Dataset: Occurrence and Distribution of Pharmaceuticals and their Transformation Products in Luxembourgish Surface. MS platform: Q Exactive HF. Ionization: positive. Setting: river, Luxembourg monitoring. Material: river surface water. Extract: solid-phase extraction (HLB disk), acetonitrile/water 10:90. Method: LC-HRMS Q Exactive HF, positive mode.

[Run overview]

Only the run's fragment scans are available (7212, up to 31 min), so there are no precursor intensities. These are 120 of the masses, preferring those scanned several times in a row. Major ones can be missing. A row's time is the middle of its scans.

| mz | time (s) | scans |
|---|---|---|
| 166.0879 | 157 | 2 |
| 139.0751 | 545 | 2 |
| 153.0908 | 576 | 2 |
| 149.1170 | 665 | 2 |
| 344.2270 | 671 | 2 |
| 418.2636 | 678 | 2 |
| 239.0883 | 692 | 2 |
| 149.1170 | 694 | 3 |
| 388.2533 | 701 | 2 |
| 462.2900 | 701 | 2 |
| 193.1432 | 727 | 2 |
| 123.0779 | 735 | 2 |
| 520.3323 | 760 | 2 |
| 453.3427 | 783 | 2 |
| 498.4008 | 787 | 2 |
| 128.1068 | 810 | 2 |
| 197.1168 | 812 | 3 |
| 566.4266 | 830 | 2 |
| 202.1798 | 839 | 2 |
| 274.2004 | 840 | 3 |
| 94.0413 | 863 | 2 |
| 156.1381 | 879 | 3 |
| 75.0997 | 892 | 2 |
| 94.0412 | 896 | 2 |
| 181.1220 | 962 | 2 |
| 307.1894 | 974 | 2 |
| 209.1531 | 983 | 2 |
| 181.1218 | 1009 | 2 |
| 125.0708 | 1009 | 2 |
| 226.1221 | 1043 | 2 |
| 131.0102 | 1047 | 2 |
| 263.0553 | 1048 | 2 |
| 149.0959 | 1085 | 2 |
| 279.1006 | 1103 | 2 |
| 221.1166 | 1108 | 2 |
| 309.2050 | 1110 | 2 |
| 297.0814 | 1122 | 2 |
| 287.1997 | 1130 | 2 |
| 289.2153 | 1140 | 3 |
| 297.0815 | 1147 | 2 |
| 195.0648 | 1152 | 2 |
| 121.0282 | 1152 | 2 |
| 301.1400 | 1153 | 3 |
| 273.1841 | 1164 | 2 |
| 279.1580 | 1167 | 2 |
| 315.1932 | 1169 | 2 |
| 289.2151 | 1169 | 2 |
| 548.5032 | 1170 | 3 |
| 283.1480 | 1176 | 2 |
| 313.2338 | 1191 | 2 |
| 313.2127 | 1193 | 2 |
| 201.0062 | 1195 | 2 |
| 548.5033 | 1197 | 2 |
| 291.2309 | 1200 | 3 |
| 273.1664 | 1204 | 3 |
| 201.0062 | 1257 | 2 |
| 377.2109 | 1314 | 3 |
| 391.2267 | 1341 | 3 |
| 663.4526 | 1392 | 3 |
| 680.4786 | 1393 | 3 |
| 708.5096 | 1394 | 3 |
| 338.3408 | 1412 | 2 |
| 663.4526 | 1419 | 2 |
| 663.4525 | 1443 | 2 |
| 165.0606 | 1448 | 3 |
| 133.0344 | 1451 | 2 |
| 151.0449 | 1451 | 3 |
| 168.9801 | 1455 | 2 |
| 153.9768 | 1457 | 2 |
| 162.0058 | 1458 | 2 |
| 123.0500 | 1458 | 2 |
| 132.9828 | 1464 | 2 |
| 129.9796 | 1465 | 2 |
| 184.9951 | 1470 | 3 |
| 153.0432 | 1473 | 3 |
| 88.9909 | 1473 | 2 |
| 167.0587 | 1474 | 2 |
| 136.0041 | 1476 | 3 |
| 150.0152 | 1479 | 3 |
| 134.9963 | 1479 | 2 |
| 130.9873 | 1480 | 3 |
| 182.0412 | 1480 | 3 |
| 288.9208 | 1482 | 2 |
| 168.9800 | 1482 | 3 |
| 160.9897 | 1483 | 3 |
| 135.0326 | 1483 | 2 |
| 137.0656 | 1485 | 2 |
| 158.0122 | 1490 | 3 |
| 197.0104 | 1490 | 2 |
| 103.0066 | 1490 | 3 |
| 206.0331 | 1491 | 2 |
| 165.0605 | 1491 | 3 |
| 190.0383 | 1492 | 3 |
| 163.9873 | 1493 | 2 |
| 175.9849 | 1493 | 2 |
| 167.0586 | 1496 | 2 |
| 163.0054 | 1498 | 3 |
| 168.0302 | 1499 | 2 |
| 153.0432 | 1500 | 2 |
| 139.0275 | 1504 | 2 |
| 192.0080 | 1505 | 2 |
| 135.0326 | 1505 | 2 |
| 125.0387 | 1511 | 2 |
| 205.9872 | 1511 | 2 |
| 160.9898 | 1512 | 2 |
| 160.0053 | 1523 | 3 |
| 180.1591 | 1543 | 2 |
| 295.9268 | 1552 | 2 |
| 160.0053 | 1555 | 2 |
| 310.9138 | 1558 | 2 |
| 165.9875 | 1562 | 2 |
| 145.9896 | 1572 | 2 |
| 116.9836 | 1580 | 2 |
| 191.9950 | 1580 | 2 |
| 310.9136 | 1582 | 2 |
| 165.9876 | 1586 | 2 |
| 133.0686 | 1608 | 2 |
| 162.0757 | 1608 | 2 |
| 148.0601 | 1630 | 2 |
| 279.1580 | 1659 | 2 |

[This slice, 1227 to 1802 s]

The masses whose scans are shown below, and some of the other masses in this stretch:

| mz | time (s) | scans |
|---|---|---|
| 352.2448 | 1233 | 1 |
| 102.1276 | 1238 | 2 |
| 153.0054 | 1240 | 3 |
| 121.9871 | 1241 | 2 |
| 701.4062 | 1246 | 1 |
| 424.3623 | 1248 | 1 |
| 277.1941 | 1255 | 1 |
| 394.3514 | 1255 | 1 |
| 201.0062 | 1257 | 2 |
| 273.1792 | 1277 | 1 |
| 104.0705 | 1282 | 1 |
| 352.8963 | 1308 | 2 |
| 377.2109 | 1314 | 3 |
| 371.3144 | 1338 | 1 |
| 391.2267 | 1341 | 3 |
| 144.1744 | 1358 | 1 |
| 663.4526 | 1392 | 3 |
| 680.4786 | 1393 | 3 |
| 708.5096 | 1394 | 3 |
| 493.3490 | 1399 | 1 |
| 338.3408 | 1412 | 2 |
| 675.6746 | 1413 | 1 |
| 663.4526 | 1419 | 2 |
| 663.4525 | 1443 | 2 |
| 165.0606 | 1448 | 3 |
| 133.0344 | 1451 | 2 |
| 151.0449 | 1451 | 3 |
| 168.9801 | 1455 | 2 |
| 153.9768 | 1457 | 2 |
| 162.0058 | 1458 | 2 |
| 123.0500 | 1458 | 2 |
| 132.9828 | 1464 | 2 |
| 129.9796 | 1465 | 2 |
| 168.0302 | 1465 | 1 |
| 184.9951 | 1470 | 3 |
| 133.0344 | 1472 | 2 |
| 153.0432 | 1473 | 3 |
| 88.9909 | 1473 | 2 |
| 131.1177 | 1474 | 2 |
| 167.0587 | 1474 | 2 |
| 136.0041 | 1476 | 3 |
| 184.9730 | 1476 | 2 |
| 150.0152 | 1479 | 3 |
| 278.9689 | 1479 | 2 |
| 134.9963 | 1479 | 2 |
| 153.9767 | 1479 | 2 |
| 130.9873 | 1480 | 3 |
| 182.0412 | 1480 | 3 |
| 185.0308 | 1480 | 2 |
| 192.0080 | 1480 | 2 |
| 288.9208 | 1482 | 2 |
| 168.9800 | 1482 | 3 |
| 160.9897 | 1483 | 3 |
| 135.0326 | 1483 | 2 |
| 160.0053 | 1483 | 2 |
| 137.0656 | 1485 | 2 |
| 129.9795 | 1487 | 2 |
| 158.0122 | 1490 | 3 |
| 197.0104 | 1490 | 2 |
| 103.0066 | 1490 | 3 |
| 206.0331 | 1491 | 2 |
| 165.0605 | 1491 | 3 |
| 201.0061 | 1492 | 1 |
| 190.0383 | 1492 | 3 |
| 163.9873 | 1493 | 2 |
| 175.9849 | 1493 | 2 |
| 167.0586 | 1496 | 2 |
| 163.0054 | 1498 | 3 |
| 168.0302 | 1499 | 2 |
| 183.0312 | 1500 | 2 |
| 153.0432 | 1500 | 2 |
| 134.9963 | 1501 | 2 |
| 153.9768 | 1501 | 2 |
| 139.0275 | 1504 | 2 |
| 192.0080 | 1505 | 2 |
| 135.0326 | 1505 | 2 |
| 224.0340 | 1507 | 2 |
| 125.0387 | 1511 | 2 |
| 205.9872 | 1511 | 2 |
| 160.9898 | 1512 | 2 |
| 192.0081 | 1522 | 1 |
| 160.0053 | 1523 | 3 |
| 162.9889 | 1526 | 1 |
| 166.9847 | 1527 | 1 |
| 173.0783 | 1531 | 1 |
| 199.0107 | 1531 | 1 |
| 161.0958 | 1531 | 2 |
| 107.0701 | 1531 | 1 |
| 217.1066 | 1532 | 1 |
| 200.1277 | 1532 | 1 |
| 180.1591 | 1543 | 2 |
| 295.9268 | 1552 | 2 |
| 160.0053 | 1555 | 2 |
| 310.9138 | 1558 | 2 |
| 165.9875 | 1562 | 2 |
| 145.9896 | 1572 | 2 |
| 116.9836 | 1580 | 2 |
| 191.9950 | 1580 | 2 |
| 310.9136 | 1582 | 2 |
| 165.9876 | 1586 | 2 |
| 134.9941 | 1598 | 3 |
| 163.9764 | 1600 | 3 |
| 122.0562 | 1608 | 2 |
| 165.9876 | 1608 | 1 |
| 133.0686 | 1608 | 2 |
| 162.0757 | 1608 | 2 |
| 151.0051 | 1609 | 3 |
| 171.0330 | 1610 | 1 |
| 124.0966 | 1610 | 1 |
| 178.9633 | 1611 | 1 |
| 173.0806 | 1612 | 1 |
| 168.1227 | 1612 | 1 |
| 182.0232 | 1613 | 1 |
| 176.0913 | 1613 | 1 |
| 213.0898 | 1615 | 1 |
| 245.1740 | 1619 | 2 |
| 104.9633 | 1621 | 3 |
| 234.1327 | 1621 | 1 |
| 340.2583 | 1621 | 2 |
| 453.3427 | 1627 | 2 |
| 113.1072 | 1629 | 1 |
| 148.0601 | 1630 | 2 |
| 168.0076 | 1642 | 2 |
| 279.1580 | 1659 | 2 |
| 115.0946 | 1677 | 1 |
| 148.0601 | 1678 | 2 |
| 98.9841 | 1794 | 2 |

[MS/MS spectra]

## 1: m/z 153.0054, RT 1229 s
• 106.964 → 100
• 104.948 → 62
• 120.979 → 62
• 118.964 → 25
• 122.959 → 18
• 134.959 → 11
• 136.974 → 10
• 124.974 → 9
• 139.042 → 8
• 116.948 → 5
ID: Likely inorganic or metal-containing ion.

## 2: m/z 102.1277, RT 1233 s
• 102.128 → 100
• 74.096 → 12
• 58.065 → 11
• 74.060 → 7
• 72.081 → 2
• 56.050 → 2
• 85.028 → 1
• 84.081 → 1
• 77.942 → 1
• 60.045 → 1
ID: Likely Triethylamine, CCN(CC)CC (C6H15N, [M+H]+).
Structure candidates for C6H15N [M+H]+, most likely first:
  74% Triethylamine, CCN(CC)CC
  26% other
Peak assignments:
  58.065: C3H8N+ (C3H8 lost)
  72.081: C4H10N+ (C2H6 lost)
  74.096: C4H12N+ (C2H4 lost)
  102.128: C6H16N+ (precursor)

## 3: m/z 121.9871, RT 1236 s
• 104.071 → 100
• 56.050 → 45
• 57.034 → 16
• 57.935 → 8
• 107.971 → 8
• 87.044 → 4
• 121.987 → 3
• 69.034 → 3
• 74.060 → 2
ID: Likely inorganic or metal-containing ion. This scan alone may not settle the call.

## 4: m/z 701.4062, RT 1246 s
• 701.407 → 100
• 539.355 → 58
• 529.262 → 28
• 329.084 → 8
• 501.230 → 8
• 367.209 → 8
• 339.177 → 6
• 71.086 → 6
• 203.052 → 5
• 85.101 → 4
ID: C34H62NaO13+; most likely C34H62O13 as [M+Na]+. No structure assigned.
Peak assignments:
  71.086: C5H11+
  85.101: C6H13+
  203.052: C6H12NaO6+
  329.084: C12H18NaO9+
  339.177: C16H28NaO6+
  367.209: C18H32NaO6+
  501.230: C22H38NaO11+
  529.262: C24H42NaO11+
  539.355: C28H52NaO8+
  701.407: C34H62NaO13+ (precursor)

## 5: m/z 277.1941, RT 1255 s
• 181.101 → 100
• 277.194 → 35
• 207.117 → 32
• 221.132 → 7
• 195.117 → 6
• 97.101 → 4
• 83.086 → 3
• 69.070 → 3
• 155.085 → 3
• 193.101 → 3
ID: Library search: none. Formula candidates: C21H25+, score 0.82. Under C21H25+: peaks explained: 221.132 C17H17+, 207.117 C16H15+, 195.117 C15H15+, 181.101 C14H13+.

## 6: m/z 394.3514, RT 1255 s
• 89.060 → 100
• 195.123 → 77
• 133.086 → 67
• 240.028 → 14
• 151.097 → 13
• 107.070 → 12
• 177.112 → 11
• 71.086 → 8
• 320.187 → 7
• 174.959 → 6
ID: C21H48NO5+; most likely C21H44O5 as [M+NH4]+. No structure assigned.
Structure candidates for C21H44O5 [M+NH4]+, most likely first:
  13% 2-[2-[2-(2-tridecoxyethoxy)ethoxy]ethoxy]ethanol, CCCCCCCCCCCCCOCCOCCOCCOCCO
  6% 2-[2-[2-(2-tridecan-7-yloxyethoxy)ethoxy]ethoxy]ethanol, CCCCCCC(CCCCCC)OCCOCCOCCOCCO
  4% CCCCCCCCCCCC(C)OCCOCCOCCOCCO (in silico)
  77% other
Peak assignments:
  71.086: C5H11+
  107.070: C4H11O3+
  151.097: C6H15O4+
  195.123: C8H19O5+

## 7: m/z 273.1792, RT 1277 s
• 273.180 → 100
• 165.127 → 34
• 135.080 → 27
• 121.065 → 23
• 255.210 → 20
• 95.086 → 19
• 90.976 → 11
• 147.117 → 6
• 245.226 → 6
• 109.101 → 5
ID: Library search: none. Formula candidates: C13H25N2O4+, score 0.12. Low-mass fragments fit 109.101 C8H13+, 95.086 C7H11+.

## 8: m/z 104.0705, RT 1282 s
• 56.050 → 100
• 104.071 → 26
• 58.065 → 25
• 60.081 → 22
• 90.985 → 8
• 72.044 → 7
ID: C4H10NO2+; most likely C4H9NO2 as [M+H]+. No structure assigned.
Peak assignments:
  56.050: C3H6N+ (CH4O2 lost)
  58.065: C3H8N+ (CH2O2 lost)
  60.081: C3H10N+ (CO2 lost)
  72.044: C3H6NO+ (CH4O lost)
  104.071: C4H10NO2+ (precursor)

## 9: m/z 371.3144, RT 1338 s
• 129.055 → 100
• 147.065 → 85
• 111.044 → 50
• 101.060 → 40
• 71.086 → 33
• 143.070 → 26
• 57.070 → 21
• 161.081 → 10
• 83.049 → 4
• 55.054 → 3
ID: C22H42O4, [M+H]+: Di(2-ethylhexyl) adipate or an isomer (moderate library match). CCCCC(CC)COC(=O)CCCCC(=O)OCC(CC)CCCC.
Peak assignments:
  55.054: C4H7+
  57.070: C4H9+
  71.086: C5H11+
  83.049: C5H7O+
  101.060: C5H9O2+
  111.044: C6H7O2+
  129.055: C6H9O3+
  147.065: C6H11O4+

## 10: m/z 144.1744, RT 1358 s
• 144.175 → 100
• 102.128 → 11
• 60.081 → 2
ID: C9H22N+; most likely C9H21N as [M+H]+. No structure assigned.
Structure candidates for C9H21N [M+H]+, most likely first:
  29% Tripropylamine, CCCN(CCC)CCC
  71% other
Peak assignments:
  60.081: C3H10N+ (C6H12 lost)
  102.128: C6H16N+ (C3H6 lost)
  144.175: C9H22N+ (precursor)

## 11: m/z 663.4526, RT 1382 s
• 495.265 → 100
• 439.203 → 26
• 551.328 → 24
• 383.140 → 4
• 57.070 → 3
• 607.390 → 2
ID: Neutral formula C42H63O4P ([M+H]+); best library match Tris(2,4-di-tert-butylphenyl)phosphate, SMILES CC(C)(C)c1ccc(OP(=O)(Oc2ccc(C(C)(C)C)cc2C(C)(C)C)Oc2ccc(C(C)(C)C)cc2C(C)(C)C)c(C(C)(C)C)c1. Stereochemistry is not determined.
Peak assignments:
  383.140: C22H24O4P+
  439.203: C26H32O4P+
  495.265: C30H40O4P+
  551.328: C34H48O4P+
  607.390: C38H56O4P+ (C4H8 lost)

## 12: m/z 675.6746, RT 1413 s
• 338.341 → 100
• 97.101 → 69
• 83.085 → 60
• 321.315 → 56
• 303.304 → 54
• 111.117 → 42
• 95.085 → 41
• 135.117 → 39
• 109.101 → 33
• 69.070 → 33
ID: The ion is C44H87N2O2+.
Peak assignments:
  69.070: C5H9+
  83.085: C6H11+
  95.085: C7H11+
  97.101: C7H13+
  109.101: C8H13+
  111.117: C8H15+
  135.117: C10H15+
  303.304: C22H39+
  321.315: C22H41O+
  338.341: C22H44NO+

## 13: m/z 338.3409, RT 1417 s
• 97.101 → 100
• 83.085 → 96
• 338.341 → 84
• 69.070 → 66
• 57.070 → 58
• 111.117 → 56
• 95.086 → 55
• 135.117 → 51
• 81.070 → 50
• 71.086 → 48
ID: The ion is C22H44NO+. Likely class: Fatty Acyls. Possibly formed in the source.
Peak assignments:
  57.070: C4H9+
  69.070: C5H9+
  71.086: C5H11+
  81.070: C6H9+
  83.085: C6H11+
  95.086: C7H11+
  97.101: C7H13+
  111.117: C8H15+
  135.117: C10H15+
  338.341: C22H44NO+ (precursor)

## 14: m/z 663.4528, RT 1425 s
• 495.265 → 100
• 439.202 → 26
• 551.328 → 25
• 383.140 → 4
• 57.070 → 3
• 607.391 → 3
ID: Putatively Tris(2,4-di-tert-butylphenyl)phosphate (C42H63O4P, [M+H]+): CC(C)(C)c1ccc(OP(=O)(Oc2ccc(C(C)(C)C)cc2C(C)(C)C)Oc2ccc(C(C)(C)C)cc2C(C)(C)C)c(C(C)(C)C)c1.
Peak assignments:
  383.140: C22H24O4P+
  439.202: C26H32O4P+
  495.265: C30H40O4P+
  551.328: C34H48O4P+
  607.391: C38H56O4P+ (C4H8 lost)

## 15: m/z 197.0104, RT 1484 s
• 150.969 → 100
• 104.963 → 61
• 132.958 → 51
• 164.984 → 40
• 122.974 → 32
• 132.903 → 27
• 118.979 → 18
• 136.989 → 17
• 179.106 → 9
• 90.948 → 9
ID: Likely inorganic or metal-containing ion.

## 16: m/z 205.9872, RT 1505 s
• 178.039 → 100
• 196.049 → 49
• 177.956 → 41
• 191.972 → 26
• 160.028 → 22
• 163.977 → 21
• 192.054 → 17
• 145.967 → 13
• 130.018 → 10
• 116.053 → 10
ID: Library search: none. No formula scored well. Losses from the precursor: C2H4 to 177.956, C2H2O to 163.977, C2H4O2 to 145.967.

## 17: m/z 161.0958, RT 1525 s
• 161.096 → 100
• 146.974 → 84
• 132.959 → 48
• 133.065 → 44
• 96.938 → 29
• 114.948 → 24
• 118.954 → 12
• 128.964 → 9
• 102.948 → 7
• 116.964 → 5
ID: The ion is C11H13O+. Much of the strong signal is not assigned to this ion.

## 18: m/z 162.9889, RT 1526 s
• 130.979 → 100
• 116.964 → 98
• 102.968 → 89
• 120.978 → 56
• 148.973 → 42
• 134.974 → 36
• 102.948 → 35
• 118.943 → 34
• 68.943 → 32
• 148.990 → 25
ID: Likely inorganic or metal-containing ion.

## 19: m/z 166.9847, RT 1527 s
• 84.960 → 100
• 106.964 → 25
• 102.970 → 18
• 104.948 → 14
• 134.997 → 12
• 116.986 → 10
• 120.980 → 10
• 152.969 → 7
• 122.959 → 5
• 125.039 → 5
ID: Likely inorganic or metal-containing ion.

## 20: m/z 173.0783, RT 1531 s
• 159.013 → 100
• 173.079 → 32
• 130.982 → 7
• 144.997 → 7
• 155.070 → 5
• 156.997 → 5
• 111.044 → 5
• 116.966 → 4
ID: Best ion formula, uncertain: C6H14NaO4+. This ion alone may not settle the call. Much of the strong signal is not assigned to this ion.

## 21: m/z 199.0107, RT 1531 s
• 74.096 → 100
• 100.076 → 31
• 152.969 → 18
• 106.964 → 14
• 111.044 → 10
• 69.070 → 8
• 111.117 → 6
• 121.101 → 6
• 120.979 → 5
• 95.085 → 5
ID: Probably not a sample metabolite as such: nickel adduct ion, NiC4H13O5+.

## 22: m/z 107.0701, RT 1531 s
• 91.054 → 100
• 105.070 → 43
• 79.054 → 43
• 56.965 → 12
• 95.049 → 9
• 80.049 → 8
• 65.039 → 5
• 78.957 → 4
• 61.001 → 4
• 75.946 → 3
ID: Best ion formula, uncertain: C4H11O3+. The call may need more than this one scan.

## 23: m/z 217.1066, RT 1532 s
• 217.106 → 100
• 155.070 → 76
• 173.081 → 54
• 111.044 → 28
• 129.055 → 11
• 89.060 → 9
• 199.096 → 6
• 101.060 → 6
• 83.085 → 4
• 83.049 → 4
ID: [M+H]+ of C10H16O5; a weak lead is Lactone G (AA-DEG), O=C1CCCCC(=O)OCCOCCO1 or something close to it.
Structure candidates for C10H16O5 [M+H]+, most likely first:
  31% Lactone G (AA-DEG), O=C1CCCCC(=O)OCCOCCO1
  69% other
Peak assignments:
  83.049: C5H7O+
  83.085: C6H11+
  89.060: C4H9O2+
  101.060: C5H9O2+
  111.044: C6H7O2+
  129.055: C6H9O3+ (C4H8O2 lost)
  155.070: C8H11O3+ (C2H6O2 lost)
  173.081: C8H13O4+ (C2H4O lost)
  199.096: C10H15O4+ (H2O lost)
  217.106: C10H17O5+ (precursor)

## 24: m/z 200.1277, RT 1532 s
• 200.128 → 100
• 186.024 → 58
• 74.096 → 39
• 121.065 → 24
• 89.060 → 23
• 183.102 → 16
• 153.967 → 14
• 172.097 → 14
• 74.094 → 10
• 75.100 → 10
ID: Best ion formula, uncertain: C10H18NO3+.

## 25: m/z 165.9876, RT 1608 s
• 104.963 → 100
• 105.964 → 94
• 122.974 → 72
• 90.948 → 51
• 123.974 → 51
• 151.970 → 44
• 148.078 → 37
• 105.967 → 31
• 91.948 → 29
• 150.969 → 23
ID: Likely inorganic or metal-containing ion.

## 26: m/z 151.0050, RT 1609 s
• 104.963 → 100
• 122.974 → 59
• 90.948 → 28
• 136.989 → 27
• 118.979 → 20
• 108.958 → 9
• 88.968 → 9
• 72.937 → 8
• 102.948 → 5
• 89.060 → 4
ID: Likely inorganic or metal-containing ion.

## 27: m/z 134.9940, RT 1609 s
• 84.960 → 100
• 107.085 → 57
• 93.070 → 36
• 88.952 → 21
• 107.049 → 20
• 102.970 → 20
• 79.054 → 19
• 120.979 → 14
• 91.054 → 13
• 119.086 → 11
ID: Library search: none. No formula scored well. Losses from the precursor: C2H6O to 88.952.

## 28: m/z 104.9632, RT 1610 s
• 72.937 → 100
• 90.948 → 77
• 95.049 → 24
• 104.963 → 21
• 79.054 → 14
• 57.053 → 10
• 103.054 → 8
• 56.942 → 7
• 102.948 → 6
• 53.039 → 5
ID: Probably not a sample metabolite as such: iron adduct ion, FeCH5O2+.

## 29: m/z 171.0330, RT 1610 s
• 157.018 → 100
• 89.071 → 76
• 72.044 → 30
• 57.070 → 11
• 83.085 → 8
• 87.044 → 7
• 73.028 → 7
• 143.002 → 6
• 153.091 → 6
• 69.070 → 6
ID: Probably not a sample metabolite as such: calcium adduct ion, CaC6H11O3+.

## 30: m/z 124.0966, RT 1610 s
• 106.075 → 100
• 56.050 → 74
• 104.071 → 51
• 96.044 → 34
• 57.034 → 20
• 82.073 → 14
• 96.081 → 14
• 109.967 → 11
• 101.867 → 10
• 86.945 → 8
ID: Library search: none. No formula scored well.

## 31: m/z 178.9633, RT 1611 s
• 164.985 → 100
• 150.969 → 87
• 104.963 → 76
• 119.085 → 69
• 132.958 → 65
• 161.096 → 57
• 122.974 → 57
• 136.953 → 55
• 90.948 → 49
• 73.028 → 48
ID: Probably not a sample metabolite as such: iron adduct ion, FeC3H7O5+.

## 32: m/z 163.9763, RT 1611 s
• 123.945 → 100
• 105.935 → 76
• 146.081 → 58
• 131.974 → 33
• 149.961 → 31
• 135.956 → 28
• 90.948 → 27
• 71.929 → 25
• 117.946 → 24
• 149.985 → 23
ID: Likely inorganic or metal-containing ion.

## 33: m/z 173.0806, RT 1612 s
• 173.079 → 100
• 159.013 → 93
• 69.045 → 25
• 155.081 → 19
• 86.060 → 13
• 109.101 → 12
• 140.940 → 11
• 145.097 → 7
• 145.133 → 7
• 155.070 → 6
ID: Best ion formula, uncertain: C8H13O4+.

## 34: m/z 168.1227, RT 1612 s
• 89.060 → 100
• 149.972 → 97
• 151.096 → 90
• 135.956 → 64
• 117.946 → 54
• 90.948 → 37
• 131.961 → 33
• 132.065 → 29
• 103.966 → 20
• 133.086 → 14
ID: Best ion formula, uncertain: C6H18NO4+. Much of the strong signal is not assigned to this ion.

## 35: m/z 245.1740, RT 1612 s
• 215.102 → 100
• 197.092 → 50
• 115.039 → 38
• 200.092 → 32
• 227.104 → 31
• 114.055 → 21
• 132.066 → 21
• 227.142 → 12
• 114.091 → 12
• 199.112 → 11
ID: Best ion formula, uncertain: C13H25O4+. This scan alone may not settle the call.

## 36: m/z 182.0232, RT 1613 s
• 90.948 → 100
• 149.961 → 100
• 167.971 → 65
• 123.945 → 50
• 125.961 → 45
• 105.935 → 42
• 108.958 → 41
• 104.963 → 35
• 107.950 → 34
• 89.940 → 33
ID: Likely inorganic or metal-containing ion.

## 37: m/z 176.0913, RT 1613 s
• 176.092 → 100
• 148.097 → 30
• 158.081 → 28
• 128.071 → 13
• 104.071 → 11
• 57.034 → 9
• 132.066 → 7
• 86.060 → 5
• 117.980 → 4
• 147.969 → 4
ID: C7H14NO4+; most likely C7H13NO4 as [M+H]+. No structure assigned.
Structure candidates for C7H13NO4 [M+H]+, most likely first:
  9% O=C1OCCC1NC(CO)CO (in silico)
  4% 4-(2,3-dihydroxypropyl)morpholin-3-one, O=C1COCCN1CC(O)CO
  3% O=CCCN(C=O)C(CO)CO (in silico)
  84% other
Peak assignments:
  57.034: C3H5O+
  86.060: C4H8NO+ (C3H6O3 lost)
  104.071: C4H10NO2+ (C3H4O2 lost)
  128.071: C6H10NO2+ (CH4O2 lost)
  132.066: C5H10NO3+ (C2H4O lost)
  148.097: C6H14NO3+ (CO lost)
  158.081: C7H12NO3+ (H2O lost)
  176.092: C7H14NO4+ (precursor)

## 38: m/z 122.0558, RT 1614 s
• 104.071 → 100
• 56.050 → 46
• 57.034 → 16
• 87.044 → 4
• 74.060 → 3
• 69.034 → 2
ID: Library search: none. No formula scored well. Low-mass fragments fit 57.034 C3H5O+, 56.050 C3H6N+.

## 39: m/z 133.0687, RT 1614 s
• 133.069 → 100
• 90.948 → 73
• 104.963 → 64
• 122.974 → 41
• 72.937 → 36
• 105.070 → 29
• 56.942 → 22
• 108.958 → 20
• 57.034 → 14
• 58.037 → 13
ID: Best ion formula, uncertain: C5H10NO3+. The selected precursor is its M+1 isotope peak.

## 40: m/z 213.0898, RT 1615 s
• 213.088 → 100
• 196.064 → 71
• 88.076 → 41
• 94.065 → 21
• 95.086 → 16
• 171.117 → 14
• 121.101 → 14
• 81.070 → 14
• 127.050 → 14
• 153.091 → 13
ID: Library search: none. Formula candidates: C6H17N2O4S+, score 0.23. Losses from the precursor: NH3 to 196.064. Low-mass fragments fit 121.101 C9H13+, 95.086 C7H11+, 94.065 C6H8N+, 88.076 C4H10NO+, 81.070 C6H9+.

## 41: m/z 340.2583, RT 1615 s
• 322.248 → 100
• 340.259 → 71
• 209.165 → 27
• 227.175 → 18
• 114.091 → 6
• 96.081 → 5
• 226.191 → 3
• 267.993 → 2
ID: Likely O=C1CCCCCNC(=O)CCCCCNC(=O)CCCCCN1 (C18H33N3O3, [M+H]+).
Structure candidates for C18H33N3O3 [M+H]+, most likely first:
  74% O=C1CCCCCNC(=O)CCCCCNC(=O)CCCCCN1
  26% other
Peak assignments:
  96.081: C6H10N+
  114.091: C6H12NO+
  209.165: C12H21N2O+
  227.175: C12H23N2O2+
  322.248: C18H32N3O2+ (H2O lost)
  340.259: C18H34N3O3+ (precursor)

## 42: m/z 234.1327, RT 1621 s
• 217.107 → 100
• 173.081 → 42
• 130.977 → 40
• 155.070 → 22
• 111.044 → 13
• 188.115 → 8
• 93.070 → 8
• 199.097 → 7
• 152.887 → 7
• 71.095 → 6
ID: Likely Lactone G (AA-DEG), O=C1CCCCC(=O)OCCOCCO1 (C10H16O5, [M+NH4]+).
Structure candidates for C10H16O5 [M+NH4]+, most likely first:
  82% Lactone G (AA-DEG), O=C1CCCCC(=O)OCCOCCO1
  18% other
Peak assignments:
  93.070: C7H9+
  111.044: C6H7O2+
  155.070: C8H11O3+
  173.081: C8H13O4+ (C2H7NO lost)
  199.097: C10H15O4+ (H2O + NH3 lost)
  217.107: C10H17O5+ (NH3 lost)

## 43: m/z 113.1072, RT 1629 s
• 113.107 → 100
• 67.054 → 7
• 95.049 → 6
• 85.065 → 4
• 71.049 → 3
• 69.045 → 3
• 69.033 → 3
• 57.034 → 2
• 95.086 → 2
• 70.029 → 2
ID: C6H13N2+; most likely C6H12N2 as [M+H]+. No structure assigned.

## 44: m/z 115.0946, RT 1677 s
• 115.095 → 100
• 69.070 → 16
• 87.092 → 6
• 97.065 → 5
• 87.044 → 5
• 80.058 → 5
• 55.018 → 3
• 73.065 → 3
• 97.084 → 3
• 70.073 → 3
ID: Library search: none. No formula scored well. Losses from the precursor: H2O to 97.084, H2O + NH3 to 80.058.

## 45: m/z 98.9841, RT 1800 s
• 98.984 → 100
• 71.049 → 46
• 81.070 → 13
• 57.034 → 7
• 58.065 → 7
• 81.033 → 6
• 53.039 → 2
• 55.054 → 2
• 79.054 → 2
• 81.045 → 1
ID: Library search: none. No formula scored well.

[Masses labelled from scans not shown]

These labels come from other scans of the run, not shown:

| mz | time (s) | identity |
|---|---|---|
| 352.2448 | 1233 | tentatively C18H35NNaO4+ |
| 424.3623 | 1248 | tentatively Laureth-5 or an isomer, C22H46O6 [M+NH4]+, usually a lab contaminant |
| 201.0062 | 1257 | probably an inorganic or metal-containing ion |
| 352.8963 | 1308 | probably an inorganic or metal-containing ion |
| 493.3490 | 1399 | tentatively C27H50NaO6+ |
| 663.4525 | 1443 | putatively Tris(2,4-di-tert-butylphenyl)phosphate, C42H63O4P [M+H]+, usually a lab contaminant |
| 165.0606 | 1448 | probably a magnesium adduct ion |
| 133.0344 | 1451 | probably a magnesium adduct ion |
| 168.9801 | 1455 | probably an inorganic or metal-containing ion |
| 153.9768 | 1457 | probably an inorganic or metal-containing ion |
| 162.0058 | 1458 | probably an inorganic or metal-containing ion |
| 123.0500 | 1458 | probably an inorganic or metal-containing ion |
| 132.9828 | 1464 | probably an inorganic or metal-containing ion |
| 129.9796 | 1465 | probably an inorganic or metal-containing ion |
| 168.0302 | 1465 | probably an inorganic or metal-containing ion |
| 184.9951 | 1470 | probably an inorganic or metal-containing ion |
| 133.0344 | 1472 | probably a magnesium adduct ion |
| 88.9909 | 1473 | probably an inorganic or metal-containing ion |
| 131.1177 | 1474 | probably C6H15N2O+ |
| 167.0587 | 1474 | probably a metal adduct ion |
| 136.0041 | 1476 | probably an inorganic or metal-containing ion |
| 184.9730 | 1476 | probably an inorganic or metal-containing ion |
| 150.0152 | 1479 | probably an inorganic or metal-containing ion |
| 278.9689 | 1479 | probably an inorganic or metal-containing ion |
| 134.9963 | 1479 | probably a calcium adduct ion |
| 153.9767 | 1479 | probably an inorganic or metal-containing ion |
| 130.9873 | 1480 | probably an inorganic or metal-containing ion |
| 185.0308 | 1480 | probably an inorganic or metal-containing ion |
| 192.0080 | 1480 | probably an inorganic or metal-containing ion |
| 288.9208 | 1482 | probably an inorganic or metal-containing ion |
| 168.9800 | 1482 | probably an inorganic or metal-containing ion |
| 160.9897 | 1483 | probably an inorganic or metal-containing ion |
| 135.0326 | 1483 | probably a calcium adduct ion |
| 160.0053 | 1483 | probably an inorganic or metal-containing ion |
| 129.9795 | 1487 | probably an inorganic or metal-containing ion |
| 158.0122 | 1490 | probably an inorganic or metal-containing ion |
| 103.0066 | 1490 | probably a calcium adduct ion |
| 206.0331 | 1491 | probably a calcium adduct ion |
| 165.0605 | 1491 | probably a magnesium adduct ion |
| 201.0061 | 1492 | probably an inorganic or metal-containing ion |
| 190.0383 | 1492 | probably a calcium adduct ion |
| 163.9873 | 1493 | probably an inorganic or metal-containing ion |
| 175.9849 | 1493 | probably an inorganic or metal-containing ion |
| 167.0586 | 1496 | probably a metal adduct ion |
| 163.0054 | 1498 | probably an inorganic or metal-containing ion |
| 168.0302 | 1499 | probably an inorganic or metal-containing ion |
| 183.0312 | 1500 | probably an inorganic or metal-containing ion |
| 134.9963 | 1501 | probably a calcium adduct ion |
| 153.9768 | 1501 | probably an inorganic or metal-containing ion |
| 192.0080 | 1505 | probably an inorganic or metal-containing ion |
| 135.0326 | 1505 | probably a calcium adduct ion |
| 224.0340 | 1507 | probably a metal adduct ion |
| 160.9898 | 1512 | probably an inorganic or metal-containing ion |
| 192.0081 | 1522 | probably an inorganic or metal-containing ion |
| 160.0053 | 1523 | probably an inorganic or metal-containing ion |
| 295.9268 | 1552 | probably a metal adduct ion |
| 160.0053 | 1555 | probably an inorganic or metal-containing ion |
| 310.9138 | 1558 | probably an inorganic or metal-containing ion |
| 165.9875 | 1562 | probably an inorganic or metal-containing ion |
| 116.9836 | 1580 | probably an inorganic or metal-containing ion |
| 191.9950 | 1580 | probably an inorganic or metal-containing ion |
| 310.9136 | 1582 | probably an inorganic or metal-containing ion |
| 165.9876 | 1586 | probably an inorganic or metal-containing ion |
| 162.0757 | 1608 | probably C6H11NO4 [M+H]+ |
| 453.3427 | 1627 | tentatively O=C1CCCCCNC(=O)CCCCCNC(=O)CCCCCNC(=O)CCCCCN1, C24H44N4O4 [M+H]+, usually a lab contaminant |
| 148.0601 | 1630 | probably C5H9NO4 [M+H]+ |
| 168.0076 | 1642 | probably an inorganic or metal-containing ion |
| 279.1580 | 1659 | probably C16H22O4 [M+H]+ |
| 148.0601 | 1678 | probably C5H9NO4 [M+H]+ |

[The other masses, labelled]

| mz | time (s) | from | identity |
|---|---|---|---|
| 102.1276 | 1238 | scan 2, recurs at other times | likely Triethylamine, C6H15N [M+H]+, usually a lab contaminant (perhaps background, or a peak's tail) |
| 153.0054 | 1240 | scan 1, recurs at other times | probably an inorganic or metal-containing ion (perhaps background, or a peak's tail) |
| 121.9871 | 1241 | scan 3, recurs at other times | probably an inorganic or metal-containing ion (perhaps background, or a peak's tail) |
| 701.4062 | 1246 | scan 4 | probably C34H62O13 [M+Na]+ |
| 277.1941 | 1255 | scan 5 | unassigned |
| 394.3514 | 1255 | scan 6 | probably C21H44O5 [M+NH4]+ |
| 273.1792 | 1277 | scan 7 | unassigned |
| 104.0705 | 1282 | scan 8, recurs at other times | probably C4H9NO2 [M+H]+ (perhaps background, or a peak's tail) |
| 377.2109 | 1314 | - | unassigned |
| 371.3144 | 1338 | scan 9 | tentatively Di(2-ethylhexyl) adipate or an isomer, C22H42O4 [M+H]+, usually a lab contaminant |
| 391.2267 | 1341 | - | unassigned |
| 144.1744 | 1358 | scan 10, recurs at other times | probably C9H21N [M+H]+ (perhaps background, or a peak's tail) |
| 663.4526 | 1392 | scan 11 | putatively Tris(2,4-di-tert-butylphenyl)phosphate, C42H63O4P [M+H]+, usually a lab contaminant |
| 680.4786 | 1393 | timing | probably [M+NH4]+ of the molecule that gives 663.4526 (putatively Tris(2,4-di-tert-butylphenyl)phosphate), usually a lab contaminant |
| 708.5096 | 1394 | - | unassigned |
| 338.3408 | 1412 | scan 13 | C22H44NO+ |
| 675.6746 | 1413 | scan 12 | C44H87N2O2+ |
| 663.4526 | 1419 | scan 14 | putatively Tris(2,4-di-tert-butylphenyl)phosphate, C42H63O4P [M+H]+, usually a lab contaminant |
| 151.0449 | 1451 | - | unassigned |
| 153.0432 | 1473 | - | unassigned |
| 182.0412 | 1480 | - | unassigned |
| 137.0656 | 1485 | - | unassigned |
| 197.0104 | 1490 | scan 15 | probably an inorganic or metal-containing ion |
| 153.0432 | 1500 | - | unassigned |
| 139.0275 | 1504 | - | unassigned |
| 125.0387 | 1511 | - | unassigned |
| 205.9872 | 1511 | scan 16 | unassigned |
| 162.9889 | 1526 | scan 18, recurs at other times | probably an inorganic or metal-containing ion (perhaps background, or a peak's tail) |
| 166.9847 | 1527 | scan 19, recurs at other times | probably an inorganic or metal-containing ion (perhaps background, or a peak's tail) |
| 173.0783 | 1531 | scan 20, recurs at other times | tentatively C6H14NaO4+ (the spectrum may be mixed) (perhaps background, or a peak's tail) |
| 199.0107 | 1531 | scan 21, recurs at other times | probably a nickel adduct ion (perhaps background, or a peak's tail) |
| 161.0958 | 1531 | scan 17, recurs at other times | probably C11H13O+ (the spectrum may be mixed) (perhaps background, or a peak's tail) |
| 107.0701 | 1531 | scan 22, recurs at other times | tentatively C4H11O3+ (perhaps background, or a peak's tail) |
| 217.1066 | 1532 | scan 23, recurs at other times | tentatively Lactone G (AA-DEG) or an isomer, C10H16O5 [M+H]+, usually a lab contaminant (perhaps background, or a peak's tail) |
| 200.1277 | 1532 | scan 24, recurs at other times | tentatively C10H18NO3+ (perhaps background, or a peak's tail) |
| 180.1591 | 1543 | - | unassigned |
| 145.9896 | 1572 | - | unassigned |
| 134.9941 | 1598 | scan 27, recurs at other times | unassigned (perhaps background, or a peak's tail) |
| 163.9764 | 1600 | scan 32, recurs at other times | probably an inorganic or metal-containing ion (perhaps background, or a peak's tail) |
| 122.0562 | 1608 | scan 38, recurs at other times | unassigned (perhaps background, or a peak's tail) |
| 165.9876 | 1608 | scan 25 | probably an inorganic or metal-containing ion |
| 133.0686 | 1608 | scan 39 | perhaps an isotope peak of C5H10NO3+ |
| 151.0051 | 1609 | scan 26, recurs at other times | probably an inorganic or metal-containing ion (perhaps background, or a peak's tail) |
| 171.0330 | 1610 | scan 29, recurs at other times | probably a calcium adduct ion (perhaps background, or a peak's tail) |
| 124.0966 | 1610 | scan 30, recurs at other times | unassigned (perhaps background, or a peak's tail) |
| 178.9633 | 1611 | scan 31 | probably an iron adduct ion |
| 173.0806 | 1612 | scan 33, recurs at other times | tentatively C8H13O4+ (perhaps background, or a peak's tail) |
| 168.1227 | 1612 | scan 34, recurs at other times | tentatively C6H18NO4+ (the spectrum may be mixed) (perhaps background, or a peak's tail) |
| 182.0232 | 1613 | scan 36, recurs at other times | probably an inorganic or metal-containing ion (perhaps background, or a peak's tail) |
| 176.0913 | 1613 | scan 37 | probably C7H13NO4 [M+H]+ |
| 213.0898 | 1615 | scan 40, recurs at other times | unassigned (perhaps background, or a peak's tail) |
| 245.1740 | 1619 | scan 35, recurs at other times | tentatively C13H25O4+ (perhaps background, or a peak's tail) |
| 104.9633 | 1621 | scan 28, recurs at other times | probably an iron adduct ion (perhaps background, or a peak's tail) |
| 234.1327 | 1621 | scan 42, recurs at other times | likely Lactone G (AA-DEG), C10H16O5 [M+NH4]+, usually a lab contaminant (perhaps background, or a peak's tail) |
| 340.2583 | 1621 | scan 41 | likely O=C1CCCCCNC(=O)CCCCCNC(=O)CCCCCN1, C18H33N3O3 [M+H]+, usually a lab contaminant |
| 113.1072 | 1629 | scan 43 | probably C6H12N2 [M+H]+ |
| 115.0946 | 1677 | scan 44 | unassigned |
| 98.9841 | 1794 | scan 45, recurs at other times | unassigned (perhaps background, or a peak's tail) |

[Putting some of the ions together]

- At 1392 s, 2 masses probably come from one molecule, putatively Tris(2,4-di-tert-butylphenyl)phosphate (C42H63O4P), usually a lab contaminant: 663.4526 [M+H]+ and 680.4786 [M+NH4]+.